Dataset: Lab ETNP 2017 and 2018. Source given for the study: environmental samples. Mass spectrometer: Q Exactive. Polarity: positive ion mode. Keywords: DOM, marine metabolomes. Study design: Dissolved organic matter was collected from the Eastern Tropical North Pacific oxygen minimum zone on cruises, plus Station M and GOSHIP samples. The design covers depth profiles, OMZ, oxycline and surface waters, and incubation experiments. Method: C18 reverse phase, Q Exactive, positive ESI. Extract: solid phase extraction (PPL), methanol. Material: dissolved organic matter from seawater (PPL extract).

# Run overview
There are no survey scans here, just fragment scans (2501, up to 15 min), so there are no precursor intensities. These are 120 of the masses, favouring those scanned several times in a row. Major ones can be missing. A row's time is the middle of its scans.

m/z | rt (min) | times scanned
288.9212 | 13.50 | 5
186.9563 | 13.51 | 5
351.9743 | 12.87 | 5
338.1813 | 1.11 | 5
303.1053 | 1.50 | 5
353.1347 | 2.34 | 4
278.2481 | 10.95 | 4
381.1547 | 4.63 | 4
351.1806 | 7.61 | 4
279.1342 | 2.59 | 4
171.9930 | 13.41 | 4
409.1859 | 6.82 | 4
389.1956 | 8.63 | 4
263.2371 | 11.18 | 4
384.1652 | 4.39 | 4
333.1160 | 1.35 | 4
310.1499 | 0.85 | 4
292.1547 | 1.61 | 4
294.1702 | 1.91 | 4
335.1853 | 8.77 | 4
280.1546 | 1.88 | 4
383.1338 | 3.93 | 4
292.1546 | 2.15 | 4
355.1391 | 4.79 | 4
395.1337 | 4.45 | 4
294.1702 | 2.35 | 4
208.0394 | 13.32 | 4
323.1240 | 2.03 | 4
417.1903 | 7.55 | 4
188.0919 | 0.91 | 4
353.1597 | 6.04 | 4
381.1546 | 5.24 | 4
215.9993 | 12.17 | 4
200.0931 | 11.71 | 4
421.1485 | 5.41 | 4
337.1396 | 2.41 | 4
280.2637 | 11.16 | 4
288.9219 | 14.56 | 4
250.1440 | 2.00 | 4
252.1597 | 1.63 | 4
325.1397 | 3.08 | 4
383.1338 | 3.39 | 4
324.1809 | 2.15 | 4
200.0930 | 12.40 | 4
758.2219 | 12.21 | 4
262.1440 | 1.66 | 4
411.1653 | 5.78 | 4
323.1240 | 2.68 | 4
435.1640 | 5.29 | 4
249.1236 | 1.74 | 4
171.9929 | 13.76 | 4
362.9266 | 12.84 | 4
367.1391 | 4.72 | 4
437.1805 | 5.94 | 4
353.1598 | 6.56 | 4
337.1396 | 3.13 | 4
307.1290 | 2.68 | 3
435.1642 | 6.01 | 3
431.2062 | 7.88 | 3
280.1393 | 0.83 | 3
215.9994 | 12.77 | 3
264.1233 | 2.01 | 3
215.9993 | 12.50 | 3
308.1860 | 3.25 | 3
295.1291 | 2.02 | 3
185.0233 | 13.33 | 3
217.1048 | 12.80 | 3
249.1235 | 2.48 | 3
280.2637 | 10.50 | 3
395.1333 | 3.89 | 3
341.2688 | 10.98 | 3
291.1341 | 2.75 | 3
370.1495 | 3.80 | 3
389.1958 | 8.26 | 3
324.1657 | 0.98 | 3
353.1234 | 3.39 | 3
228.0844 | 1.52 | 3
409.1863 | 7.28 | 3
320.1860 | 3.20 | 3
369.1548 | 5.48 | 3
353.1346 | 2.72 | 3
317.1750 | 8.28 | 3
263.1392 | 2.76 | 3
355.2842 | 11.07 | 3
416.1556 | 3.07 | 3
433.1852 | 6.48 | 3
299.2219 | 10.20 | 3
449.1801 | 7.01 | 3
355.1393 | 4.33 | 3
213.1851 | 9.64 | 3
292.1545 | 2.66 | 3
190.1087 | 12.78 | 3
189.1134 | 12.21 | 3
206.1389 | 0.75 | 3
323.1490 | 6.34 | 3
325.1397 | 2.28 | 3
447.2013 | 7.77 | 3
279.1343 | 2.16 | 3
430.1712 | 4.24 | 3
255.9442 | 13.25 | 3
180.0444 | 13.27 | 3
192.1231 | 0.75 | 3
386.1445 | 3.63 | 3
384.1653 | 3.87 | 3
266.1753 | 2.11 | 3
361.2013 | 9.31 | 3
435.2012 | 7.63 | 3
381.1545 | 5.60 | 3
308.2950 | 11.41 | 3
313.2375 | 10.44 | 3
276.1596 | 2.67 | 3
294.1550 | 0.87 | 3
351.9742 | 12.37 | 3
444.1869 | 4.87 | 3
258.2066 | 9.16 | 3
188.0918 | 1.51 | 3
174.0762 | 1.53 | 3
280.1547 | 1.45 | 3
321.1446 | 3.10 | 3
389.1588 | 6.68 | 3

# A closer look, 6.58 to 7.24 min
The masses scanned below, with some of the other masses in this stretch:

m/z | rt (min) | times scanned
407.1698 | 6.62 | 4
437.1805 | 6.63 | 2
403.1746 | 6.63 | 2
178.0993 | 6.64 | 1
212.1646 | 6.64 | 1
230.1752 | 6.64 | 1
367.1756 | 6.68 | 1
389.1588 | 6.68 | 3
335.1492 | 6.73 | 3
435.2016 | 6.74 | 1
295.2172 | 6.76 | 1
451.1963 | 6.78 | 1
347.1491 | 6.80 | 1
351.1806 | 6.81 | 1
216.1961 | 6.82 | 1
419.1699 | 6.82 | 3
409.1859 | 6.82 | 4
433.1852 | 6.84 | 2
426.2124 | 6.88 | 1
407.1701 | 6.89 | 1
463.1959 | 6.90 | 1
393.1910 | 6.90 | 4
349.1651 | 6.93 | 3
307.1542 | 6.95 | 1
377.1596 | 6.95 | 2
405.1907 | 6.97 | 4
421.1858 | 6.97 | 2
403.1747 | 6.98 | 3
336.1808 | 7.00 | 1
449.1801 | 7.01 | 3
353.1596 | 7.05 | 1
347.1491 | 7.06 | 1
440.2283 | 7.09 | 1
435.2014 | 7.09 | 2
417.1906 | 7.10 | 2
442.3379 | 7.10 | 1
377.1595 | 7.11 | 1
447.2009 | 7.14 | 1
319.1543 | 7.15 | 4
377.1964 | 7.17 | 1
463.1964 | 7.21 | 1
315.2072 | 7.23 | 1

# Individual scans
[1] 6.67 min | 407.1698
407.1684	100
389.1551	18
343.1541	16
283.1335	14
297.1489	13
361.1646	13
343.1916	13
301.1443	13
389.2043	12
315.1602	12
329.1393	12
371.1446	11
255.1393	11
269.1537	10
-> Ion C21H27O8+, likely [M+H]+ of C21H26O8; structure open. Confidence 0.75.
Annotated peaks:
269.1537: C18H21O2+
283.1335: C18H19O3+
297.1489: C19H21O3+
301.1443: C18H21O4+
315.1602: C19H23O4+ (loss of C2H4O4)
329.1393: C19H21O5+ (loss of C2H6O3)
343.1541: C20H23O5+ (loss of CH2O2 + H2O)
361.1646: C20H25O6+ (loss of CH2O2)
407.1684: C21H27O8+ precursor

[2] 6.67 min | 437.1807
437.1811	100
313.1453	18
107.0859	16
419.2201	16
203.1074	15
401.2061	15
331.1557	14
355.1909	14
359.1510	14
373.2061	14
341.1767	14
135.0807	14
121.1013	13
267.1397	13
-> Ion C22H29O9+, likely [M+H]+ of C22H28O9; structure open. Confidence 0.77.
Candidates for C22H28O9 [M+H]+, with the chance of each:
holocanthone, CC(=O)OC1C(=O)OC2CC3C(C)=CC(=O)C(O)C3(C)C3C4(O)OCC23C1C(C)C4O: 0.38
something else: 0.62
Annotated peaks:
107.0859: C8H11+
121.1013: C9H13+
135.0807: C9H11O+
203.1074: C13H15O2+
437.1811: C22H29O9+ precursor

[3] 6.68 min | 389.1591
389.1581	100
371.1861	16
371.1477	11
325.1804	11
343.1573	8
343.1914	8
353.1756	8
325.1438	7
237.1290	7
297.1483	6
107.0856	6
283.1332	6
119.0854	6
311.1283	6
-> Best ion formula, uncertain: C19H26NaO7+. Confidence 0.74.
Annotated peaks:
107.0856: C8H11+
119.0854: C9H11+
283.1332: C18H19O3+
297.1483: C19H21O3+
311.1283: C19H19O4+
371.1477: C19H24NaO6+ (loss of H2O)
389.1581: C19H26NaO7+ precursor

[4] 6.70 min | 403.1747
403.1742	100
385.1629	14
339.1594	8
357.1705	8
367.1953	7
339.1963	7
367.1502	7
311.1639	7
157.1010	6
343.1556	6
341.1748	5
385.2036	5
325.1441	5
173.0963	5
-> Ion formula C22H27O7+; adduct and structure open. A better scan would help confirm this. Confidence 0.93.
Annotated peaks:
157.1010: C12H13+
173.0963: C12H13O+
311.1639: C20H23O3+ (loss of C2H4O4)
325.1441: C20H21O4+ (loss of C2H6O3)
339.1594: C21H23O4+ (loss of CH2O2 + H2O)
341.1748: C21H25O4+ (loss of CH2O3)
357.1705: C21H25O5+ (loss of CH2O2)
403.1742: C22H27O7+ precursor

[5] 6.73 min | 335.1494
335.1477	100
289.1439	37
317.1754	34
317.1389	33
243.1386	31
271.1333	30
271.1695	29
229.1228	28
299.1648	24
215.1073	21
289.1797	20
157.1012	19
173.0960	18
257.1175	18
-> Ion C18H23O6+, likely [M+H]+ of C18H22O6; structure open. Confidence 0.74.
Annotated peaks:
157.1012: C12H13+
173.0960: C12H13O+
215.1073: C14H15O2+
229.1228: C15H17O2+
243.1386: C16H19O2+ (loss of C2H4O4)
257.1175: C16H17O3+ (loss of C2H6O3)
271.1333: C17H19O3+ (loss of CH2O2 + H2O)
289.1439: C17H21O4+ (loss of CH2O2)
317.1389: C18H21O5+ (loss of H2O)
335.1477: C18H23O6+ precursor

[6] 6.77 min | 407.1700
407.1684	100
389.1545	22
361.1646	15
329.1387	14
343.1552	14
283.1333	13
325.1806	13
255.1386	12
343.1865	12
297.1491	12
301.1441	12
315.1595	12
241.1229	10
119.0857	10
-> Ion C21H27O8+, likely [M+H]+ of C21H26O8; structure open. Confidence 0.75.
Annotated peaks:
119.0857: C9H11+
241.1229: C16H17O2+
255.1386: C17H19O2+
283.1333: C18H19O3+
297.1491: C19H21O3+
301.1441: C18H21O4+
315.1595: C19H23O4+ (loss of C2H4O4)
329.1387: C19H21O5+ (loss of C2H6O3)
343.1552: C20H23O5+ (loss of CH2O2 + H2O)
361.1646: C20H25O6+ (loss of CH2O2)
407.1684: C21H27O8+ precursor

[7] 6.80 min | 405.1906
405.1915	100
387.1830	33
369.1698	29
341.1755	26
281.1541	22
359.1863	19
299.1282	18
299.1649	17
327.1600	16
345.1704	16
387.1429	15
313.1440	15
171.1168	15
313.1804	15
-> Ion C22H29O7+, likely [M+H]+ of C22H28O7; structure open. Confidence 0.83.
Annotated peaks:
171.1168: C13H15+
281.1541: C19H21O2+
299.1282: C18H19O4+
299.1649: C19H23O3+
313.1440: C19H21O4+ (loss of C3H8O3)
313.1804: C20H25O3+ (loss of C2H4O4)
327.1600: C20H23O4+ (loss of C2H6O3)
341.1755: C21H25O4+ (loss of CH2O2 + H2O)
345.1704: C20H25O5+ (loss of C2H4O2)
359.1863: C21H27O5+ (loss of CH2O2)
369.1698: C22H25O5+ (loss of 2 H2O)
405.1915: C22H29O7+ precursor

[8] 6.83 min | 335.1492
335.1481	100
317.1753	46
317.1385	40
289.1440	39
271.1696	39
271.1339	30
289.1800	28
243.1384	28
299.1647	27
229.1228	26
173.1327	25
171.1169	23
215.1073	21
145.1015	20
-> Ion C18H23O6+, likely [M+H]+ of C18H22O6; structure open. Confidence 0.73.
Annotated peaks:
145.1015: C11H13+
171.1169: C13H15+
173.1327: C13H17+
215.1073: C14H15O2+
229.1228: C15H17O2+
243.1384: C16H19O2+ (loss of C2H4O4)
271.1339: C17H19O3+ (loss of CH2O2 + H2O)
289.1440: C17H21O4+ (loss of CH2O2)
317.1385: C18H21O5+ (loss of H2O)
335.1481: C18H23O6+ precursor

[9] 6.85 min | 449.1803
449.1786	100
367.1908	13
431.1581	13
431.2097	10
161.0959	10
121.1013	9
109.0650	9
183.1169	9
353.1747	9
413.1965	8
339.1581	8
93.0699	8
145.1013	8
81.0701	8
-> Best ion formula, uncertain: C23H29O9+. Confidence 0.54.
Annotated peaks:
81.0701: C6H9+
93.0699: C7H9+
109.0650: C7H9O+
121.1013: C9H13+
145.1013: C11H13+
161.0959: C11H13O+
183.1169: C14H15+
353.1747: C22H25O4+ (loss of CH4O5)
449.1786: C23H29O9+ precursor

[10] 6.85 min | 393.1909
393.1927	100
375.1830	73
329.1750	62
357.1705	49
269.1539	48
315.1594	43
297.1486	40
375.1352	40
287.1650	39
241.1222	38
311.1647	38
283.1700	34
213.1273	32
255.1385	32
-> Ion C21H29O7+, likely [M+H]+ of C21H28O7; structure open. Confidence 0.87. Class: Prenol lipids.
Annotated peaks:
213.1273: C15H17O+
241.1222: C16H17O2+
255.1385: C17H19O2+
269.1539: C18H21O2+
283.1700: C19H23O2+
287.1650: C18H23O3+
297.1486: C19H21O3+
311.1647: C20H23O3+
315.1594: C19H23O4+ (loss of C2H6O3)
329.1750: C20H25O4+ (loss of CH2O2 + H2O)
357.1705: C21H25O5+ (loss of 2 H2O)
393.1927: C21H29O7+ precursor

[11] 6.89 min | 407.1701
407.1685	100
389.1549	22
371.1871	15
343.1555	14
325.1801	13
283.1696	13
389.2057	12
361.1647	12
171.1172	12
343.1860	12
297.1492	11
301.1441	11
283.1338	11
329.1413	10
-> Ion C21H27O8+, likely [M+H]+ of C21H26O8; structure open. Confidence 0.75.
Annotated peaks:
171.1172: C13H15+
283.1338: C18H19O3+
283.1696: C19H23O2+
297.1492: C19H21O3+
301.1441: C18H21O4+
361.1647: C20H25O6+ (loss of CH2O2)
407.1685: C21H27O8+ precursor

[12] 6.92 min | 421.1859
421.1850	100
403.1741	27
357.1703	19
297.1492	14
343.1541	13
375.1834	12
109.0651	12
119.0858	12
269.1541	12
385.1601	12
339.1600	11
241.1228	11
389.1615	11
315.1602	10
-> Ion C22H29O8+, likely [M+H]+ of C22H28O8; structure open. Confidence 0.89.
Annotated peaks:
109.0651: C7H9O+
119.0858: C9H11+
241.1228: C16H17O2+
269.1541: C18H21O2+
297.1492: C19H21O3+
315.1602: C19H23O4+
339.1600: C21H23O4+
343.1541: C20H23O5+ (loss of C2H6O3)
357.1703: C21H25O5+ (loss of CH2O2 + H2O)
421.1850: C22H29O8+ precursor

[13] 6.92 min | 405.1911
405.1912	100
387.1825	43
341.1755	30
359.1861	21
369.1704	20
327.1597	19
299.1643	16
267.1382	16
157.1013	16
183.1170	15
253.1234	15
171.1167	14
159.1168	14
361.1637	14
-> Ion C22H29O7+, likely [M+H]+ of C22H28O7; structure open. Confidence 0.82.
Annotated peaks:
157.1013: C12H13+
159.1168: C12H15+
171.1167: C13H15+
183.1170: C14H15+
253.1234: C17H17O2+
267.1382: C18H19O2+
299.1643: C19H23O3+
327.1597: C20H23O4+ (loss of C2H6O3)
341.1755: C21H25O4+ (loss of CH2O2 + H2O)
359.1861: C21H27O5+ (loss of CH2O2)
369.1704: C22H25O5+ (loss of 2 H2O)
405.1912: C22H29O7+ precursor

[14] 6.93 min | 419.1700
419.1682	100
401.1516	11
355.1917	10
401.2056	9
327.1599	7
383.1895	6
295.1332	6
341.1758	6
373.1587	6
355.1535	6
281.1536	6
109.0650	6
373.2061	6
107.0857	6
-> Best ion formula, uncertain: C22H27O8+. A better scan would help confirm this. Confidence 0.81.
Annotated peaks:
107.0857: C8H11+
109.0650: C7H9O+
281.1536: C19H21O2+
295.1332: C19H19O3+
327.1599: C20H23O4+ (loss of C2H4O4)
341.1758: C21H25O4+ (loss of CH2O4)
355.1535: C21H23O5+ (loss of CH2O2 + H2O)
419.1682: C22H27O8+ precursor

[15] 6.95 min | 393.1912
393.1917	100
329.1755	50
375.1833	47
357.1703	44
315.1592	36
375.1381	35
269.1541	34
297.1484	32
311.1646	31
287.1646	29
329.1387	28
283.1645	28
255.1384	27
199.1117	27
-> Ion C21H29O7+, likely [M+H]+ of C21H28O7; structure open. Confidence 0.86. Class: Prenol lipids.
Annotated peaks:
199.1117: C14H15O+
255.1384: C17H19O2+
269.1541: C18H21O2+
287.1646: C18H23O3+
297.1484: C19H21O3+
311.1646: C20H23O3+
315.1592: C19H23O4+ (loss of C2H6O3)
329.1387: C19H21O5+
329.1755: C20H25O4+ (loss of CH2O2 + H2O)
357.1703: C21H25O5+ (loss of 2 H2O)
393.1917: C21H29O7+ precursor

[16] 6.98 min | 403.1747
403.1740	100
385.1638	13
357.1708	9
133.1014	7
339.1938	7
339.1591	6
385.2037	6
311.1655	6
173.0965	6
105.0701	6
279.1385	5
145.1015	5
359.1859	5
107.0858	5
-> Best ion formula, uncertain: C22H27O7+. Confidence 0.89.
Annotated peaks:
105.0701: C8H9+
107.0858: C8H11+
133.1014: C10H13+
145.1015: C11H13+
173.0965: C12H13O+
279.1385: C19H19O2+
311.1655: C20H23O3+ (loss of C2H4O4)
339.1591: C21H23O4+ (loss of CH2O2 + H2O)
357.1708: C21H25O5+ (loss of CH2O2)
359.1859: C21H27O5+ (loss of CO2)
403.1740: C22H27O7+ precursor

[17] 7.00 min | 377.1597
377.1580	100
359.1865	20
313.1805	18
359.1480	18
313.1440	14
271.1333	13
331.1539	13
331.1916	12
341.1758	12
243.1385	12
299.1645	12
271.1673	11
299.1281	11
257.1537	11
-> Ion formula C20H25O7+; adduct and structure open. Confidence 1.00.
Annotated peaks:
243.1385: C16H19O2+
257.1537: C17H21O2+
271.1333: C17H19O3+
299.1281: C18H19O4+ (loss of C2H6O3)
299.1645: C19H23O3+ (loss of CH2O4)
313.1440: C19H21O4+ (loss of CH2O2 + H2O)
331.1539: C19H23O5+ (loss of CH2O2)
377.1580: C20H25O7+ precursor

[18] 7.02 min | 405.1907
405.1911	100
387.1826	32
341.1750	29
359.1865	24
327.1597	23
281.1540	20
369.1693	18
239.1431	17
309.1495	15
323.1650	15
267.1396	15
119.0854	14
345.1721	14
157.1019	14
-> Ion C22H29O7+, likely [M+H]+ of C22H28O7; structure open. Confidence 0.84.
Annotated peaks:
119.0854: C9H11+
157.1019: C12H13+
239.1431: C17H19O+
281.1540: C19H21O2+
309.1495: C20H21O3+
323.1650: C21H23O3+
327.1597: C20H23O4+ (loss of C2H6O3)
341.1750: C21H25O4+ (loss of CH2O2 + H2O)
359.1865: C21H27O5+ (loss of CH2O2)
369.1693: C22H25O5+ (loss of 2 H2O)
405.1911: C22H29O7+ precursor

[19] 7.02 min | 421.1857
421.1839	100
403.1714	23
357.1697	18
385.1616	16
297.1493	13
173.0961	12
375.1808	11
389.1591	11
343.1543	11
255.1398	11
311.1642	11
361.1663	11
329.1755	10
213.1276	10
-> Ion C22H29O8+, likely [M+H]+ of C22H28O8; structure open. Confidence 0.86.
Annotated peaks:
173.0961: C12H13O+
213.1276: C15H17O+
297.1493: C19H21O3+
311.1642: C20H23O3+
329.1755: C20H25O4+ (loss of C2H4O4)
343.1543: C20H23O5+ (loss of C2H6O3)
357.1697: C21H25O5+ (loss of CH2O2 + H2O)
375.1808: C21H27O6+ (loss of CH2O2)
389.1591: C21H25O7+ (loss of CH4O)
421.1839: C22H29O8+ precursor

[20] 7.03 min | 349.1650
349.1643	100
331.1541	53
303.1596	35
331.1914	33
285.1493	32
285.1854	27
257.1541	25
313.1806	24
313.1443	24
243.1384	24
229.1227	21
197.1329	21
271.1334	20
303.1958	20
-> Ion C19H25O6+, likely [M+H]+ of C19H24O6; structure open. Confidence 0.87.
Annotated peaks:
197.1329: C15H17+
229.1227: C15H17O2+
243.1384: C16H19O2+
257.1541: C17H21O2+ (loss of C2H4O4)
271.1334: C17H19O3+ (loss of C2H6O3)
285.1493: C18H21O3+ (loss of CH2O2 + H2O)
303.1596: C18H23O4+ (loss of CH2O2)
313.1443: C19H21O4+ (loss of 2 H2O)
331.1541: C19H23O5+ (loss of H2O)
349.1643: C19H25O6+ precursor

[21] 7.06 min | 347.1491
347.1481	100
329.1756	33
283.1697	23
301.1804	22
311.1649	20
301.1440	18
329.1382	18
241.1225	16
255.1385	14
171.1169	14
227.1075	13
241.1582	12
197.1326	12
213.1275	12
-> Ion C19H23O6+, likely [M+H]+ of C19H22O6; structure open. Confidence 0.92.
Annotated peaks:
171.1169: C13H15+
197.1326: C15H17+
213.1275: C15H17O+
227.1075: C15H15O2+
241.1225: C16H17O2+
241.1582: C17H21O+
255.1385: C17H19O2+ (loss of C2H4O4)
301.1440: C18H21O4+ (loss of CH2O2)
329.1382: C19H21O5+ (loss of H2O)
347.1481: C19H23O6+ precursor

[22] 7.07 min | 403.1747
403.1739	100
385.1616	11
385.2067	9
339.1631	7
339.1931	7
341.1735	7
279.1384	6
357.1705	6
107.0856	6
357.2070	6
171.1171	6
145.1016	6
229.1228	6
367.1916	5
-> Best ion formula, uncertain: C22H27O7+. Confidence 0.53.
Annotated peaks:
107.0856: C8H11+
145.1016: C11H13+
171.1171: C13H15+
229.1228: C15H17O2+
279.1384: C19H19O2+
357.1705: C21H25O5+ (loss of CH2O2)
403.1739: C22H27O7+ precursor

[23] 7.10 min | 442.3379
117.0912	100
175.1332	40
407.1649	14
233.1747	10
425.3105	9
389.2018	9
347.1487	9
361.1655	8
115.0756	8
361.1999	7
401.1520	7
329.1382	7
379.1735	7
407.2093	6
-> Ion formula C21H48NO8+; adduct and structure open. This ion alone may not settle the call. Confidence 0.95.
Annotated peaks:
115.0756: C6H11O2+
117.0912: C6H13O2+
175.1332: C9H19O3+
233.1747: C12H25O4+
425.3105: C21H45O8+ (loss of NH3)

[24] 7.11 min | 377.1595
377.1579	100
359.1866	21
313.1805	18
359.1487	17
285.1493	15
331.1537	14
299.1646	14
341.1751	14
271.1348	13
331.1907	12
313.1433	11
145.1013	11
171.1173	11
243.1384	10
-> Ion formula C20H25O7+; adduct and structure open. Confidence 1.00.
Annotated peaks:
145.1013: C11H13+
171.1173: C13H15+
243.1384: C16H19O2+
285.1493: C18H21O3+ (loss of C2H4O4)
299.1646: C19H23O3+ (loss of CH2O4)
313.1433: C19H21O4+ (loss of CH2O2 + H2O)
331.1537: C19H23O5+ (loss of CH2O2)
359.1487: C20H23O6+ (loss of H2O)
377.1579: C20H25O7+ precursor

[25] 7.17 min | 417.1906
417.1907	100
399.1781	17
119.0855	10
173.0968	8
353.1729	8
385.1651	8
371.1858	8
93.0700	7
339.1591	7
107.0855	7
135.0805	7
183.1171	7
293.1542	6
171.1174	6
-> Best ion formula, uncertain: C23H29O7+. Confidence 0.89.
Annotated peaks:
93.0700: C7H9+
107.0855: C8H11+
119.0855: C9H11+
135.0805: C9H11O+
171.1174: C13H15+
173.0968: C12H13O+
183.1171: C14H15+
293.1542: C20H21O2+
339.1591: C21H23O4+ (loss of C2H6O3)
371.1858: C22H27O5+ (loss of CH2O2)
385.1651: C22H25O6+ (loss of CH4O)
417.1907: C23H29O7+ precursor

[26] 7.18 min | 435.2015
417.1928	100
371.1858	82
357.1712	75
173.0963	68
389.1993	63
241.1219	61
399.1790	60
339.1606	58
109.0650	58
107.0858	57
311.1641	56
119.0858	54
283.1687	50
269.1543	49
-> Ion C23H31O8+, likely [M+H]+ of C23H30O8; structure open. Confidence 0.83.
Annotated peaks:
107.0858: C8H11+
109.0650: C7H9O+
119.0858: C9H11+
173.0963: C12H13O+
241.1219: C16H17O2+
269.1543: C18H21O2+
283.1687: C19H23O2+
311.1641: C20H23O3+
371.1858: C22H27O5+ (loss of CH2O2 + H2O)

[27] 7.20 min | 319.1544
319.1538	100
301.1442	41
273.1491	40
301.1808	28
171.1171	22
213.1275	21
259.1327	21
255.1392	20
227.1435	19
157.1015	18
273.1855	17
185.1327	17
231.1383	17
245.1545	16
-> Ion C18H23O5+, likely [M+H]+ of C18H22O5; structure open. Confidence 0.87.
Annotated peaks:
157.1015: C12H13+
171.1171: C13H15+
185.1327: C14H17+
213.1275: C15H17O+
227.1435: C16H19O+ (loss of C2H4O4)
231.1383: C15H19O2+ (loss of C3H4O3)
245.1545: C16H21O2+ (loss of C2H2O3)
255.1392: C17H19O2+ (loss of CH2O2 + H2O)
259.1327: C16H19O3+ (loss of C2H4O2)
273.1491: C17H21O3+ (loss of CH2O2)
301.1442: C18H21O4+ (loss of H2O)
319.1538: C18H23O5+ precursor

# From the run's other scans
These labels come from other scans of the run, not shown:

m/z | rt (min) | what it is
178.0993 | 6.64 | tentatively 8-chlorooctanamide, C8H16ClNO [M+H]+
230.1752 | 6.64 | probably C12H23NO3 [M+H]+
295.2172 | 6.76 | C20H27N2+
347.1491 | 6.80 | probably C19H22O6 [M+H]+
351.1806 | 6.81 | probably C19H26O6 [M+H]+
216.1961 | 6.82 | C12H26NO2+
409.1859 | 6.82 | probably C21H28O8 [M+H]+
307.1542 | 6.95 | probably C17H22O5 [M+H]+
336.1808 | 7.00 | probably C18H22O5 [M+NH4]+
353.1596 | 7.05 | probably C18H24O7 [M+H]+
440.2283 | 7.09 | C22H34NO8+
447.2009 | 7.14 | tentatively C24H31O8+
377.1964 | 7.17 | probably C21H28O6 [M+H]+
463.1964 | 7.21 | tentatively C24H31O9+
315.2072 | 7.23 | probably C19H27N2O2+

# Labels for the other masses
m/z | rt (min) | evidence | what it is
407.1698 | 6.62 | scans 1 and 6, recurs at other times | probably C21H26O8 [M+H]+ (perhaps background, or a peak's tail)
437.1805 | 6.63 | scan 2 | probably C22H28O9 [M+H]+
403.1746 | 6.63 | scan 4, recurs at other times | probably C22H27O7+ (perhaps background, or a peak's tail)
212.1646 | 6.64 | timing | probably [M+H-H2O]+ of the molecule that gives 230.1752 (C12H23NO3)
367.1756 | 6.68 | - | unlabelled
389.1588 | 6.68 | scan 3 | tentatively C19H26NaO7+
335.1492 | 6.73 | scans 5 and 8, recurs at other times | probably C18H22O6 [M+H]+ (perhaps background, or a peak's tail)
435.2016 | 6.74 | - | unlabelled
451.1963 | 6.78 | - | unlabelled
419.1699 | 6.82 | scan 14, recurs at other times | tentatively C22H27O8+ (perhaps background, or a peak's tail)
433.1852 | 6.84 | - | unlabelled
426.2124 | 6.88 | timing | probably [M+NH4]+ of the molecule that gives 409.1859 (C21H28O8)
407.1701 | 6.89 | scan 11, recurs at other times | probably C21H26O8 [M+H]+ (perhaps background, or a peak's tail)
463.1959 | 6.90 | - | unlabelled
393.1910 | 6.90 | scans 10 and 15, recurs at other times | probably C21H28O7 [M+H]+ (perhaps background, or a peak's tail)
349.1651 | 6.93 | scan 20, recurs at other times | probably C19H24O6 [M+H]+ (perhaps background, or a peak's tail)
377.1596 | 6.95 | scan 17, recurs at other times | C20H25O7+ (perhaps background, or a peak's tail)
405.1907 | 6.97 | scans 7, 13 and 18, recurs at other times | probably C22H28O7 [M+H]+ (perhaps background, or a peak's tail)
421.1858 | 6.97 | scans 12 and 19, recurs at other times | probably C22H28O8 [M+H]+ (perhaps background, or a peak's tail)
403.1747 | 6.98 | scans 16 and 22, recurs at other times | tentatively C22H27O7+ (perhaps background, or a peak's tail)
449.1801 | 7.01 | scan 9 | tentatively C23H29O9+
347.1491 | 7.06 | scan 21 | probably C19H22O6 [M+H]+
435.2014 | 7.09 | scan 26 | probably C23H30O8 [M+H]+
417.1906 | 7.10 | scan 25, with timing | probably [M+H-H2O]+ of the molecule that gives 435.2014 (C23H30O8)
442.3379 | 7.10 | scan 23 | probably C21H48NO8+
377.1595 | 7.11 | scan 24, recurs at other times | C20H25O7+ (perhaps background, or a peak's tail)
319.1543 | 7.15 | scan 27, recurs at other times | probably C18H22O5 [M+H]+ (perhaps background, or a peak's tail)

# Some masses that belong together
- At 6.64 min, 2 masses probably come from one molecule, C12H23NO3: 230.1752 [M+H]+ and 212.1646 [M+H-H2O]+.
- At 6.82 min, 2 masses probably come from one molecule, C21H28O8: 409.1859 [M+H]+ and 426.2124 [M+NH4]+.
- At 7.09 min, 2 masses probably come from one molecule, C23H30O8: 435.2014 [M+H]+ and 417.1906 [M+H-H2O]+.